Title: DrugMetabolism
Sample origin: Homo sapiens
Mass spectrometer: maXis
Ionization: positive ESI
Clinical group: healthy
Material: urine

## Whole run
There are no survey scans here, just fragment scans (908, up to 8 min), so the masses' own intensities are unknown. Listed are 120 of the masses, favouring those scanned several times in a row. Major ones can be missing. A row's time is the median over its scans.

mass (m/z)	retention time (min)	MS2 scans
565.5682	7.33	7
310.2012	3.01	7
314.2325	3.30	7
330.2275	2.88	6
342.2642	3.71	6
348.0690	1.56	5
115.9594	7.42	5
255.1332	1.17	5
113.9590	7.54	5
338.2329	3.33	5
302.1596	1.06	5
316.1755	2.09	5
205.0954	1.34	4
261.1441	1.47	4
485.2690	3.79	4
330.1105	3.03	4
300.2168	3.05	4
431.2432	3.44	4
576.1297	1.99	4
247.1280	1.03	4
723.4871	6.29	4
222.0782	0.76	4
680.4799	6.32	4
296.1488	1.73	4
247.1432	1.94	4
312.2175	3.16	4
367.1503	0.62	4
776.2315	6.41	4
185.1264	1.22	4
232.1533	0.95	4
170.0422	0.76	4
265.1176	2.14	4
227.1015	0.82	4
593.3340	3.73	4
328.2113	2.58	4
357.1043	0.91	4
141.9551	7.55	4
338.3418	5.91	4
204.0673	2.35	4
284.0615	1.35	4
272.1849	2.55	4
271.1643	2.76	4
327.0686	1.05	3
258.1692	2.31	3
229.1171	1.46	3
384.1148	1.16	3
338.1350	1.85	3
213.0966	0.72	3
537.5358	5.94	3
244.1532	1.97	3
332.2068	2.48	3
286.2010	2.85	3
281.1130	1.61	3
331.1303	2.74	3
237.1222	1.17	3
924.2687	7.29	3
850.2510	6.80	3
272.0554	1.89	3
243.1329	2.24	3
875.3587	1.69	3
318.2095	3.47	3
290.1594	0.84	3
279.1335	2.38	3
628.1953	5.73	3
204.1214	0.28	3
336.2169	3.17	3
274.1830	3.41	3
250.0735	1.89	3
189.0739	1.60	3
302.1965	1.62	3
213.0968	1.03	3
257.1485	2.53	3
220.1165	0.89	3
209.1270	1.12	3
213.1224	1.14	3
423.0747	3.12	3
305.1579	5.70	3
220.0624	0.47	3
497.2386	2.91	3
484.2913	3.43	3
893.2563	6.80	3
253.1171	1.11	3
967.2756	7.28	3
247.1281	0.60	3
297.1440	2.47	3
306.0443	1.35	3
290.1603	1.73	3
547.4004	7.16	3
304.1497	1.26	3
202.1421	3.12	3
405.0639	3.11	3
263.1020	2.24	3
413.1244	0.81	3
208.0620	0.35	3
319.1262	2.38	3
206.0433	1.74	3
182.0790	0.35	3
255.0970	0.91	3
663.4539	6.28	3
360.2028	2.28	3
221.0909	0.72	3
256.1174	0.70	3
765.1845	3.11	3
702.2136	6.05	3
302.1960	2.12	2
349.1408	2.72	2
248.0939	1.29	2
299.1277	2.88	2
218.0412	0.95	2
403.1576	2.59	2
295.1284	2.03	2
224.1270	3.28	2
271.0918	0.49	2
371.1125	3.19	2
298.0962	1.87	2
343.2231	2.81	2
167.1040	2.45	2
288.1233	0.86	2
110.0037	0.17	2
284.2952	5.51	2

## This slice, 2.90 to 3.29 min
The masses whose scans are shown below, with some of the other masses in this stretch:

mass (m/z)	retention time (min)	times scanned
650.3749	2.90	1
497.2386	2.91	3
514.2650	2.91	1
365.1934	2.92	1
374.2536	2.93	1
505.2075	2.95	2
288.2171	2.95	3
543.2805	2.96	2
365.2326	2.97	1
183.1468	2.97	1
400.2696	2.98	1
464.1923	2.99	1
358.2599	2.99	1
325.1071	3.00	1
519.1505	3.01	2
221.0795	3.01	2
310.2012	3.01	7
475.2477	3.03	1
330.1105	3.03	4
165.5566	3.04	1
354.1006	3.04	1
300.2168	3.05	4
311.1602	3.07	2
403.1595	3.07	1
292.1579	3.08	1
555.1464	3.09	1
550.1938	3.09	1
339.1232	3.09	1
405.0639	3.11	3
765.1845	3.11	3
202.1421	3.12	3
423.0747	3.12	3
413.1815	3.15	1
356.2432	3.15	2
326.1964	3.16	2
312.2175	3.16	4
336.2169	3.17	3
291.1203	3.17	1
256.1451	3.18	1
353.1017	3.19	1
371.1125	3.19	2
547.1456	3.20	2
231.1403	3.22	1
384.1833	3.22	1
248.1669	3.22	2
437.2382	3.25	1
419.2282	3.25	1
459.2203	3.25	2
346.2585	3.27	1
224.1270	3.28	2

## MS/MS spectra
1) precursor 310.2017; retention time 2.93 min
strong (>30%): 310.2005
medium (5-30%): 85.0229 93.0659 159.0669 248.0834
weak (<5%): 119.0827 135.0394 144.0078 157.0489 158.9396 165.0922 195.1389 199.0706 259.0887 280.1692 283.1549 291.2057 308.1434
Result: The ion is C17H28NO4+. This scan alone may not settle the call.

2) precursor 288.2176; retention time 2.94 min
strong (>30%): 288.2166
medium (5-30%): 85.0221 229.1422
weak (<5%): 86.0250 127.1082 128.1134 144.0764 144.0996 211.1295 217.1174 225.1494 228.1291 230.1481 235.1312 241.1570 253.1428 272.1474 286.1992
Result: The ion is C15H30NO4+. This scan alone may not settle the call.

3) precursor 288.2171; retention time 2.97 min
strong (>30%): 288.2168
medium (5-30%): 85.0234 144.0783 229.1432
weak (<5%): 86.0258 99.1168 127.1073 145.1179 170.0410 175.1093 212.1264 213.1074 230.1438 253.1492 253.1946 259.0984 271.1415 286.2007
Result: The ion is C15H30NO4+.

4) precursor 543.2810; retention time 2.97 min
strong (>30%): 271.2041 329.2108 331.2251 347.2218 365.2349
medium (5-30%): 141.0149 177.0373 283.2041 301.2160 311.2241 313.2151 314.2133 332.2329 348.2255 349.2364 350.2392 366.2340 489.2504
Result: Likely formula C27H42O11 ([M+H]+, ion C27H43O11+). Class: Steroids and steroid derivatives.
Candidates for C27H42O11 [M+H]+, with the chance of each: CC12CCC(OC3OC(C(=O)O)C(O)C(O)C3O)CC1CCC1C2C(=O)CC2(C)C1CCC2(O)C(O)CO (0.15); Cortolone-3-glucuronide, CC12CC(OC3OC(C(=O)O)C(O)C(O)C3O)CCC1CCC1C2C(=O)CC2(C)C1CCC2(O)C(O)CO (0.10); CC12CCC(O)CC1CCC1C2C(O)CC2(C)C1CCC2(O)C(=O)COC1OC(C(=O)O)C(O)C(O)C1O (0.04); something else (0.71)
Assigned peaks: 489.2504 C27H37O8+ loss of 3 H2O; 349.2364 C21H33O4+; 347.2218 C21H31O4+; 331.2251 C21H31O3+; 329.2108 C21H29O3+; 313.2151 C21H29O2+; 301.2160 C20H29O2+; 283.2041 C20H27O+; 271.2041 C19H27O+; 177.0373 C6H9O6+

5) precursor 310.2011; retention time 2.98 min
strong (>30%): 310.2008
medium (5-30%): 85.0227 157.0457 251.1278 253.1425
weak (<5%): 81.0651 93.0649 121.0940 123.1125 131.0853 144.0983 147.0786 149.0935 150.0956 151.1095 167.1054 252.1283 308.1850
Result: The ion is C15H29NNaO4+. Another ion of the same compound would help confirm this.

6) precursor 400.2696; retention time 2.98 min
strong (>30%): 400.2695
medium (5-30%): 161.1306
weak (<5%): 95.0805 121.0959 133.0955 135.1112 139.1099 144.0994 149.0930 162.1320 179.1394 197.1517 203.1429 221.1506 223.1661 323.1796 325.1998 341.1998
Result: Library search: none. Formula: undetermined. By mass alone: 135.1112 C5H15N2O2+, 133.0955 C5H13N2O2+.

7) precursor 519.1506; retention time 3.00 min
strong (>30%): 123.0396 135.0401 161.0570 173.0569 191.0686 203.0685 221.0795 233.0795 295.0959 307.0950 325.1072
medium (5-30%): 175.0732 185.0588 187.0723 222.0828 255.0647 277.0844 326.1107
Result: The ion is C25H27O12+. Class: Lignan glycosides.
Assigned peaks: 325.1072 C19H17O5+; 307.0950 C19H15O4+; 295.0959 C18H15O4+; 277.0844 C18H13O3+; 255.0647 C15H11O4+; 233.0795 C13H13O4+; 221.0795 C12H13O4+; 203.0685 C12H11O3+; 191.0686 C11H11O3+; 185.0588 C12H9O2+; 175.0732 C11H11O2+

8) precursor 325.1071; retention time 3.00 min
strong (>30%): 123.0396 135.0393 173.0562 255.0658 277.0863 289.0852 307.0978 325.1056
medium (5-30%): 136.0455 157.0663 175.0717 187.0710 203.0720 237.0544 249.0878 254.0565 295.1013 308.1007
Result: The ion is C19H17O5+.
Assigned peaks: 325.1056 precursor; 307.0978 C19H15O4+ loss of H2O; 289.0852 C19H13O3+ loss of 2 H2O; 277.0863 C18H13O3+ loss of CH4O2; 255.0658 C15H11O4+ loss of C4H6O; 249.0878 C17H13O2+ loss of C2H4O3; 237.0544 C15H9O3+ loss of C4H8O2

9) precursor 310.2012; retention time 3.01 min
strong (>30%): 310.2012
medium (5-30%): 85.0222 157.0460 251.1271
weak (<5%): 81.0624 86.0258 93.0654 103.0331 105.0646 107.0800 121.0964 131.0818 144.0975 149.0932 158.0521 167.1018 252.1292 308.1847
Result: The ion is C15H29NNaO4+. Another ion of the same compound would help confirm this.

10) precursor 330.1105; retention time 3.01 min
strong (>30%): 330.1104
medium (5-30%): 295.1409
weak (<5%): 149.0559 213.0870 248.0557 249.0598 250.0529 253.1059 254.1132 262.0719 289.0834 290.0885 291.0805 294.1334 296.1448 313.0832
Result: Ion formula probably C16H17ClN5O+.
Assigned peaks: 330.1104 precursor; 313.0832 C16H14ClN4O+ loss of NH3; 294.1334 C16H16N5O+ loss of HCl; 289.0834 C14H14ClN4O+ loss of C2H3N; 262.0719 C13H13ClN3O+ loss of C3H4N2; 253.1059 C14H13N4O+ loss of C2H4ClN; 248.0557 C12H11ClN3O+ loss of C4H6N2

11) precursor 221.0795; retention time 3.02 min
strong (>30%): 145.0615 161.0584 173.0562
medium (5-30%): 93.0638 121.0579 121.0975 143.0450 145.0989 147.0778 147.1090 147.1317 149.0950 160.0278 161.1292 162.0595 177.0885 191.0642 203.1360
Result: Ion formula probably C12H13O4+. Much of the strong signal is not assigned to this ion.

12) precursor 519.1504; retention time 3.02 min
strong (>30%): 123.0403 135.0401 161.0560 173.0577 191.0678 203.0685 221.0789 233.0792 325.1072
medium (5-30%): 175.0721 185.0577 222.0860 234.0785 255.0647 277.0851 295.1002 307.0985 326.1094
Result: [M+H]+ of C25H26O12; a weak lead is O=C(O)C1OC(Oc2ccc(C3OCC4C(c5ccc6c(c5)OCO6)OCC34)cc2O)C(O)C(O)C1O or something close to it. Class: Lignan glycosides.
Candidates for C25H26O12 [M+H]+, with the chance of each: O=C(O)C1OC(Oc2ccc(C3OCC4C(c5ccc6c(c5)OCO6)OCC34)cc2O)C(O)C(O)C1O (0.36); O=C(O)C1OC(Oc2cc(C3OCC4C(c5ccc6c(c5)OCO6)OCC34)ccc2O)C(O)C(O)C1O (0.08); something else (0.56)
Assigned peaks: 325.1072 C19H17O5+; 307.0985 C12H19O9+; 295.1002 C11H19O9+; 277.0851 C18H13O3+; 255.0647 C15H11O4+; 233.0792 C13H13O4+; 221.0789 C12H13O4+; 203.0685 C12H11O3+; 191.0678 C11H11O3+; 185.0577 C12H9O2+; 173.0577 C11H9O2+

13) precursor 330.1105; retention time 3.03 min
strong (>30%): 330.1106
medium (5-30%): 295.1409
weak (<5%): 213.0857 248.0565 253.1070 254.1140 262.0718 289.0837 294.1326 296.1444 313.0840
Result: Ion formula probably C16H17ClN5O+.
Assigned peaks: 330.1106 precursor; 313.0840 C16H14ClN4O+ loss of NH3; 294.1326 C16H16N5O+ loss of HCl; 289.0837 C14H14ClN4O+ loss of C2H3N; 262.0718 C13H13ClN3O+ loss of C3H4N2; 253.1070 C14H13N4O+ loss of C2H4ClN; 248.0565 C12H11ClN3O+ loss of C4H6N2

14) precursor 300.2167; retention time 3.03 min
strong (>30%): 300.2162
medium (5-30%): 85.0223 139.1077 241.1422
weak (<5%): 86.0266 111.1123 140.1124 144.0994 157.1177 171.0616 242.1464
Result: Ion formula probably C16H30NO4+. This scan alone may not settle the call.

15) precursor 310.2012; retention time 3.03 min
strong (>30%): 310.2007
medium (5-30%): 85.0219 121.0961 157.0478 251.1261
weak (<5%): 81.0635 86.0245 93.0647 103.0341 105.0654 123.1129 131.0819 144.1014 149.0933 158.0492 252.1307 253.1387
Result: The ion is C17H28NO4+.

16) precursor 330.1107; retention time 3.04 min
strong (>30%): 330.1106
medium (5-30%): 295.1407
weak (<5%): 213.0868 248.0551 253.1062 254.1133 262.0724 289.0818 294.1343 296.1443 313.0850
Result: Ion formula probably C16H17ClN5O+.
Assigned peaks: 330.1106 precursor; 313.0850 C16H14ClN4O+ loss of NH3; 294.1343 C16H16N5O+ loss of HCl; 289.0818 C14H14ClN4O+ loss of C2H3N; 262.0724 C13H13ClN3O+ loss of C3H4N2; 253.1062 C14H13N4O+ loss of C2H4ClN; 248.0551 C12H11ClN3O+ loss of C4H6N2

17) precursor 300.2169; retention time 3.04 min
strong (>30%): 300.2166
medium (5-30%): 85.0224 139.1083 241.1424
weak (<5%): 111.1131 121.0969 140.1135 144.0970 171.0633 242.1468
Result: Ion formula probably C16H30NO4+. This scan alone may not settle the call.

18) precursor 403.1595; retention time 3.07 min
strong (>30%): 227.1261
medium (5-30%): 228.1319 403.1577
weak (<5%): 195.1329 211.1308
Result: The ion is C16H28NaO10+.

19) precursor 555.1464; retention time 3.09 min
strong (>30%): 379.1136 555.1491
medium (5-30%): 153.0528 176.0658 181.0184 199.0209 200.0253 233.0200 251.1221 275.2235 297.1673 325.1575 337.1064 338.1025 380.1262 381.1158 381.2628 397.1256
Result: Ion formula probably C26H28NaO12+.
Assigned peaks: 555.1491 precursor; 379.1136 C20H20NaO6+; 251.1221 C12H20NaO4+

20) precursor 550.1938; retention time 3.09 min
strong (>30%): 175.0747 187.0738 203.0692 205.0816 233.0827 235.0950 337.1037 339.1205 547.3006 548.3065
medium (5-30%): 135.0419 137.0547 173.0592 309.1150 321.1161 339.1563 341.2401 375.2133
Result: Ion formula probably C26H32NO12+.
Assigned peaks: 339.1563 C21H23O4+; 339.1205 C20H19O5+; 337.1037 C20H17O5+; 321.1161 C13H21O9+; 309.1150 C12H21O9+; 235.0950 C13H15O4+; 203.0692 C12H11O3+; 187.0738 C12H11O2+; 175.0747 C11H11O2+; 173.0592 C11H9O2+; 135.0419 C8H7O2+

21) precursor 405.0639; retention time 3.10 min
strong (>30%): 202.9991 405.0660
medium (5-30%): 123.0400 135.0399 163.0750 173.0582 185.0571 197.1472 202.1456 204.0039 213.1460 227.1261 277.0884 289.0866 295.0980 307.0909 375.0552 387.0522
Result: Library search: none. Formula: undetermined.

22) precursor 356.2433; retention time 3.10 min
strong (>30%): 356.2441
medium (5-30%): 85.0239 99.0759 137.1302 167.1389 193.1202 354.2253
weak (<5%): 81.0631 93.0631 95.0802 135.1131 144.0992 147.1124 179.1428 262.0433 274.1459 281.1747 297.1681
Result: Ion formula probably C19H34NO5+. This spectrum alone may not be enough to confirm it.

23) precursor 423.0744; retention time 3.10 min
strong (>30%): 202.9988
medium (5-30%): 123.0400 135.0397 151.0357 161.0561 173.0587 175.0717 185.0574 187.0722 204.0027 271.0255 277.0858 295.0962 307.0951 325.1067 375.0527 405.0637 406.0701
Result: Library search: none. Ranked ion formulas (unconfirmed): C22H16ClN2O5+ 0.09. Mass differences fit H2O to 405.0637.

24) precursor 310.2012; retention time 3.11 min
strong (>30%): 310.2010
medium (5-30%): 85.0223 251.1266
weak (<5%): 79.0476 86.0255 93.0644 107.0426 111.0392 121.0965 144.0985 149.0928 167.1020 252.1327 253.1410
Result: The ion is C17H28NO4+.

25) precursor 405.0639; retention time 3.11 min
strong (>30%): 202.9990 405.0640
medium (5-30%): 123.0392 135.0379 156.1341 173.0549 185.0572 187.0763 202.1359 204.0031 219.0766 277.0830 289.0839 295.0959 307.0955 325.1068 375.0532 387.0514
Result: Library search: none. Ranked ion formulas (unconfirmed): C17H19ClN2NaO4S+ 0.11. Mass differences fit H2O to 387.0514, CH2O to 375.0532, SO3 to 325.1068.

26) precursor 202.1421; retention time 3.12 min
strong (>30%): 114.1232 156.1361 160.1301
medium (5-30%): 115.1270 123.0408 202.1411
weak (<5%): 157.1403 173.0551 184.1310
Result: The ion is C10H20NO3+. This scan alone may not settle the call. Much of the strong signal is not assigned to this ion.

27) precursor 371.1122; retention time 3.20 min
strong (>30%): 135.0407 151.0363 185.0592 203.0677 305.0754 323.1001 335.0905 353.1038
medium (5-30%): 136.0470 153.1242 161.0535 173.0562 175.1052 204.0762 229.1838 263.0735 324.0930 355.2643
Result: The ion is C20H19O7+. Much of the strong signal is not assigned to this ion.

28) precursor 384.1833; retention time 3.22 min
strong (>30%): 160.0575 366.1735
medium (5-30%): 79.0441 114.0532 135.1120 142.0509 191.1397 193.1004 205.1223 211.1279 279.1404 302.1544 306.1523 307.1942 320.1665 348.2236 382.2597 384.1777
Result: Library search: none. Formula: undetermined. Mass differences fit H2O to 366.1735, CH2O2 + H2O to 320.1665.

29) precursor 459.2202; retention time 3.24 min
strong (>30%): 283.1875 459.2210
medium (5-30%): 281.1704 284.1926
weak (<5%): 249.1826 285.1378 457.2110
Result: Likely formula C20H36O10 ([M+Na]+, ion C20H36NaO10+).
Assigned peaks: 459.2210 precursor; 283.1875 C14H28NaO4+

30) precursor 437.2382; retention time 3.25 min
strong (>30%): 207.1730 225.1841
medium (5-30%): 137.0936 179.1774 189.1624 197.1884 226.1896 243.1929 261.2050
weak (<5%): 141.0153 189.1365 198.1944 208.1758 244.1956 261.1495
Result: Elutes with scan 29, and the two masses fit one molecule, C20H36O10, as [M+Na]+ there and [M+H]+ here. That would make the ion C20H37O10+.
Assigned peaks: 261.2050 C14H29O4+; 243.1929 C14H27O3+; 225.1841 C14H25O2+; 207.1730 C14H23O+; 197.1884 C13H25O+; 189.1624 C14H21+; 179.1774 C13H23+

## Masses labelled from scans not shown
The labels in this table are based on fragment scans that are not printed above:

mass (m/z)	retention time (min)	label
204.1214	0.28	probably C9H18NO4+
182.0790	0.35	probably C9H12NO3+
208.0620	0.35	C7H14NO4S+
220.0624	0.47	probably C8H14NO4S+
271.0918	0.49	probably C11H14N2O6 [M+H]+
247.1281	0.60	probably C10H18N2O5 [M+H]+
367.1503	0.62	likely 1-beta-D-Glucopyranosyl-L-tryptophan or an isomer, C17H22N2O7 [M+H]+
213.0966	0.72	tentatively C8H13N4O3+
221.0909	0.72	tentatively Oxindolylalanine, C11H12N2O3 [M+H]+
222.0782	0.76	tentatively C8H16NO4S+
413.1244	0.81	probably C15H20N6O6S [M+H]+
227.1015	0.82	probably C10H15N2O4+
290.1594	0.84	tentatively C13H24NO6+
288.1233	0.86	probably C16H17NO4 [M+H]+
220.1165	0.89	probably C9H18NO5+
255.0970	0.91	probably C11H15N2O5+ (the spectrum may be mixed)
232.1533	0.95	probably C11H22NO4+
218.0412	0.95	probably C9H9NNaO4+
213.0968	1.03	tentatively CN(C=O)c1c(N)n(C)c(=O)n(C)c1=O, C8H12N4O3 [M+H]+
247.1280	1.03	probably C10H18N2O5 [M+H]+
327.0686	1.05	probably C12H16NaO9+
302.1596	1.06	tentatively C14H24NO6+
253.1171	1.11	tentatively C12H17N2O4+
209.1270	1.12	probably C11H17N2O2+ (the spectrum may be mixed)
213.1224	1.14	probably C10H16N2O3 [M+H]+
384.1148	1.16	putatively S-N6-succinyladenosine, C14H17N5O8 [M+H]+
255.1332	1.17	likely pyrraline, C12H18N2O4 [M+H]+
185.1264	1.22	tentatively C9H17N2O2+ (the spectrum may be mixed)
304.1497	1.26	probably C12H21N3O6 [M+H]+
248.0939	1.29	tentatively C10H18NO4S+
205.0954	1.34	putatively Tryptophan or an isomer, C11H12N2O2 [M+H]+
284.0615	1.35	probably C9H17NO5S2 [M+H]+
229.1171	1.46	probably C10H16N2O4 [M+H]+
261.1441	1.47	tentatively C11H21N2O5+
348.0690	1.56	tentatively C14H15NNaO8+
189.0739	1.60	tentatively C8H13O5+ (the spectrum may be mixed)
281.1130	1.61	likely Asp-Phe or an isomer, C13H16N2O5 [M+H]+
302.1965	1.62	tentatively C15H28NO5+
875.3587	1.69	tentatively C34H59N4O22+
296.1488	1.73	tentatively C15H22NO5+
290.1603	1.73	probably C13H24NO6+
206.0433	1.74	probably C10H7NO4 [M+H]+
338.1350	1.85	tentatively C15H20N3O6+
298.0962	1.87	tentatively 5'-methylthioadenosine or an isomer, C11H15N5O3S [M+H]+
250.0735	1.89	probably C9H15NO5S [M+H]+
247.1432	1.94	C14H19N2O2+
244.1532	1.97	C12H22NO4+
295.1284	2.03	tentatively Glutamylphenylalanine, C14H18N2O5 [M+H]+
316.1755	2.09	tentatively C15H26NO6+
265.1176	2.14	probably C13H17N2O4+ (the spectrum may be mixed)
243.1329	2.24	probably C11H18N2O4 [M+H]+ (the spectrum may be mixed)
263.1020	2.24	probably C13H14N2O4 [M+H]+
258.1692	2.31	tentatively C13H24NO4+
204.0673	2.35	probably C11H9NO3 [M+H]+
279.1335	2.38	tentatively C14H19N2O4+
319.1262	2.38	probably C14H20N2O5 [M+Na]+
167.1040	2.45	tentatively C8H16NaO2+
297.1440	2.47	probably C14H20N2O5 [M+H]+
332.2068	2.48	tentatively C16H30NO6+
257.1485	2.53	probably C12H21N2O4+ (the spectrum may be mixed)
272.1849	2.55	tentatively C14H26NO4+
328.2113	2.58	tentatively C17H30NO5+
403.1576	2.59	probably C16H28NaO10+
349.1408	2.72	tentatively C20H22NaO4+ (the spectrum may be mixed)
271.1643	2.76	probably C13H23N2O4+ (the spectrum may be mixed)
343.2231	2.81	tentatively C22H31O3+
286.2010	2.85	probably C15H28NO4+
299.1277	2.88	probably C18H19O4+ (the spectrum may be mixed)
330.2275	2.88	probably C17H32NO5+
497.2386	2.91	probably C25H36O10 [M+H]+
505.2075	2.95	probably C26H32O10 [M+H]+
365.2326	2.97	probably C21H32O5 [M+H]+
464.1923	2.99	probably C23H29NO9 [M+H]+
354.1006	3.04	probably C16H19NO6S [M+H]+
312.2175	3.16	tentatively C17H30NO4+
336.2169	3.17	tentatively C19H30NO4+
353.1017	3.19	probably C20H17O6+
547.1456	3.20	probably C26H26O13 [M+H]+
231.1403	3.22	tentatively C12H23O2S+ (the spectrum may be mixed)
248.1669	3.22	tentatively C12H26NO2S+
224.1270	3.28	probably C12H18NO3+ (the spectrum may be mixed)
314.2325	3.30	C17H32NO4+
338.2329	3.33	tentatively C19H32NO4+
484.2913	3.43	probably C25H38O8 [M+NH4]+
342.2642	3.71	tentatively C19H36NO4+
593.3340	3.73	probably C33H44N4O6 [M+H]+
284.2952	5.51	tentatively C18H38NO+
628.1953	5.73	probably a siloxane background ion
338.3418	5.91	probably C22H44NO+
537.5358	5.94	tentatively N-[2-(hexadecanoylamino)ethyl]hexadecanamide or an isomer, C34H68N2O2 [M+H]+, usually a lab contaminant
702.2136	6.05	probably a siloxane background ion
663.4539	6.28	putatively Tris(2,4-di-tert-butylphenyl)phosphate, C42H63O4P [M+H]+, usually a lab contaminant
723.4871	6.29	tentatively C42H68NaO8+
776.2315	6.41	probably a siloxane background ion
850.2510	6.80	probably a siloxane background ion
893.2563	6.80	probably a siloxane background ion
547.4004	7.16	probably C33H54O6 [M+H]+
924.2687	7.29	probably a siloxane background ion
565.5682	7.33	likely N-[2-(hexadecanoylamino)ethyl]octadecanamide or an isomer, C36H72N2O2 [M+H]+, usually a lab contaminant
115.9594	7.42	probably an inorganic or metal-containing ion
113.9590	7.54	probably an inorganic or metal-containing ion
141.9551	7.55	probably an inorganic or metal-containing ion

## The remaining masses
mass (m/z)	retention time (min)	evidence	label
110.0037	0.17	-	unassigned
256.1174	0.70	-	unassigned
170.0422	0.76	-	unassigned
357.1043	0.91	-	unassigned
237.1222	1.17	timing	probably [M+H-H2O]+ of the molecule that gives 255.1332 (likely pyrraline)
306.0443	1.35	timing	probably [M+Na]+ of the molecule that gives 284.0615 (C9H17NO5S2)
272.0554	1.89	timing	probably [M+Na]+ of the molecule that gives 250.0735 (C9H15NO5S)
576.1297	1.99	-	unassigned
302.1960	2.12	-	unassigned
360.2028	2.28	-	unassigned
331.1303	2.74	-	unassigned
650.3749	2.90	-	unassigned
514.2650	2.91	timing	probably [M+NH4]+ of the molecule that gives 497.2386 (C25H36O10)
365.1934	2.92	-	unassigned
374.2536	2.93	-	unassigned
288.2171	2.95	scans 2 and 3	probably C15H30NO4+
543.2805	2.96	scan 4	probably C27H42O11 [M+H]+
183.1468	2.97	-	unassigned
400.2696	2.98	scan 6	unassigned
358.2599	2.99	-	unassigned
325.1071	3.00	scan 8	C19H17O5+
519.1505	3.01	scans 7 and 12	tentatively O=C(O)C1OC(Oc2ccc(C3OCC4C(c5ccc6c(c5)OCO6)OCC34)cc2O)C(O)C(O)C1O or an isomer, C25H26O12 [M+H]+
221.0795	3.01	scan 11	tentatively C12H13O4+ (the spectrum may be mixed)
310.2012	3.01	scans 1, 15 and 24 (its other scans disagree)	probably C17H28NO4+
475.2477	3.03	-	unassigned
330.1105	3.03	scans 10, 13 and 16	tentatively C16H17ClN5O+
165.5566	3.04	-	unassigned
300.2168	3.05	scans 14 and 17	tentatively C16H30NO4+
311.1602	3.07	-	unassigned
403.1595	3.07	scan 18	C16H28NaO10+
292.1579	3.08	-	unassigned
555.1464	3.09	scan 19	tentatively C26H28NaO12+
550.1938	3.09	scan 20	tentatively C26H32NO12+
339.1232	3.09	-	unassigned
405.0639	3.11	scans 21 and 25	unassigned
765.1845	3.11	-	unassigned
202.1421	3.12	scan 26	probably C10H20NO3+ (the spectrum may be mixed)
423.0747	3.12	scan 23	unassigned
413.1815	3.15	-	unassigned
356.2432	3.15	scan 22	tentatively C19H34NO5+
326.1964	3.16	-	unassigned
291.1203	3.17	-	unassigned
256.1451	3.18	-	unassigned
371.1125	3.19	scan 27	probably C20H19O7+ (the spectrum may be mixed)
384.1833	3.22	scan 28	unassigned
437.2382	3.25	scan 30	probably C20H36O10 [M+H]+
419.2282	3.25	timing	probably [M+H-H2O]+ of the molecule that gives 437.2382 (C20H36O10)
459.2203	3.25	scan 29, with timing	probably [M+Na]+ of the molecule that gives 437.2382 (C20H36O10)
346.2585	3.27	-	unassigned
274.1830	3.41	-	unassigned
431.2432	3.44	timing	probably [M+H-2H2O]+ of the molecule that gives 484.2913 (C25H38O8)
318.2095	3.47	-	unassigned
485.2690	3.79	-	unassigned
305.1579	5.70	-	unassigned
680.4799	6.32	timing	probably [M+NH4]+ of the molecule that gives 663.4539 (putatively Tris(2,4-di-tert-butylphenyl)phosphate), usually a lab contaminant
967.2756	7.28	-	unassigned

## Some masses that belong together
- At 1.17 min, 2 masses probably come from one molecule, likely pyrraline (C12H18N2O4): 255.1332 [M+H]+ and 237.1222 [M+H-H2O]+.
- At 1.35 min, 2 masses probably come from one molecule, C9H17NO5S2: 284.0615 [M+H]+ and 306.0443 [M+Na]+.
- At 1.89 min, 2 masses probably come from one molecule, C9H15NO5S: 250.0735 [M+H]+ and 272.0554 [M+Na]+.
- At 2.91 min, 2 masses probably come from one molecule, C25H36O10: 497.2386 [M+H]+ and 514.2650 [M+NH4]+.
- At 3.25 min, 3 masses probably come from one molecule, C20H36O10: 437.2382 [M+H]+, 459.2203 [M+Na]+ and 419.2282 [M+H-H2O]+.
- At 3.43 min, 2 masses probably come from one molecule, C25H38O8: 484.2913 [M+NH4]+ and 431.2432 [M+H-2H2O]+.
- At 6.28 min, 2 masses probably come from one molecule, putatively Tris(2,4-di-tert-butylphenyl)phosphate (C42H63O4P), usually a lab contaminant: 663.4539 [M+H]+ and 680.4799 [M+NH4]+.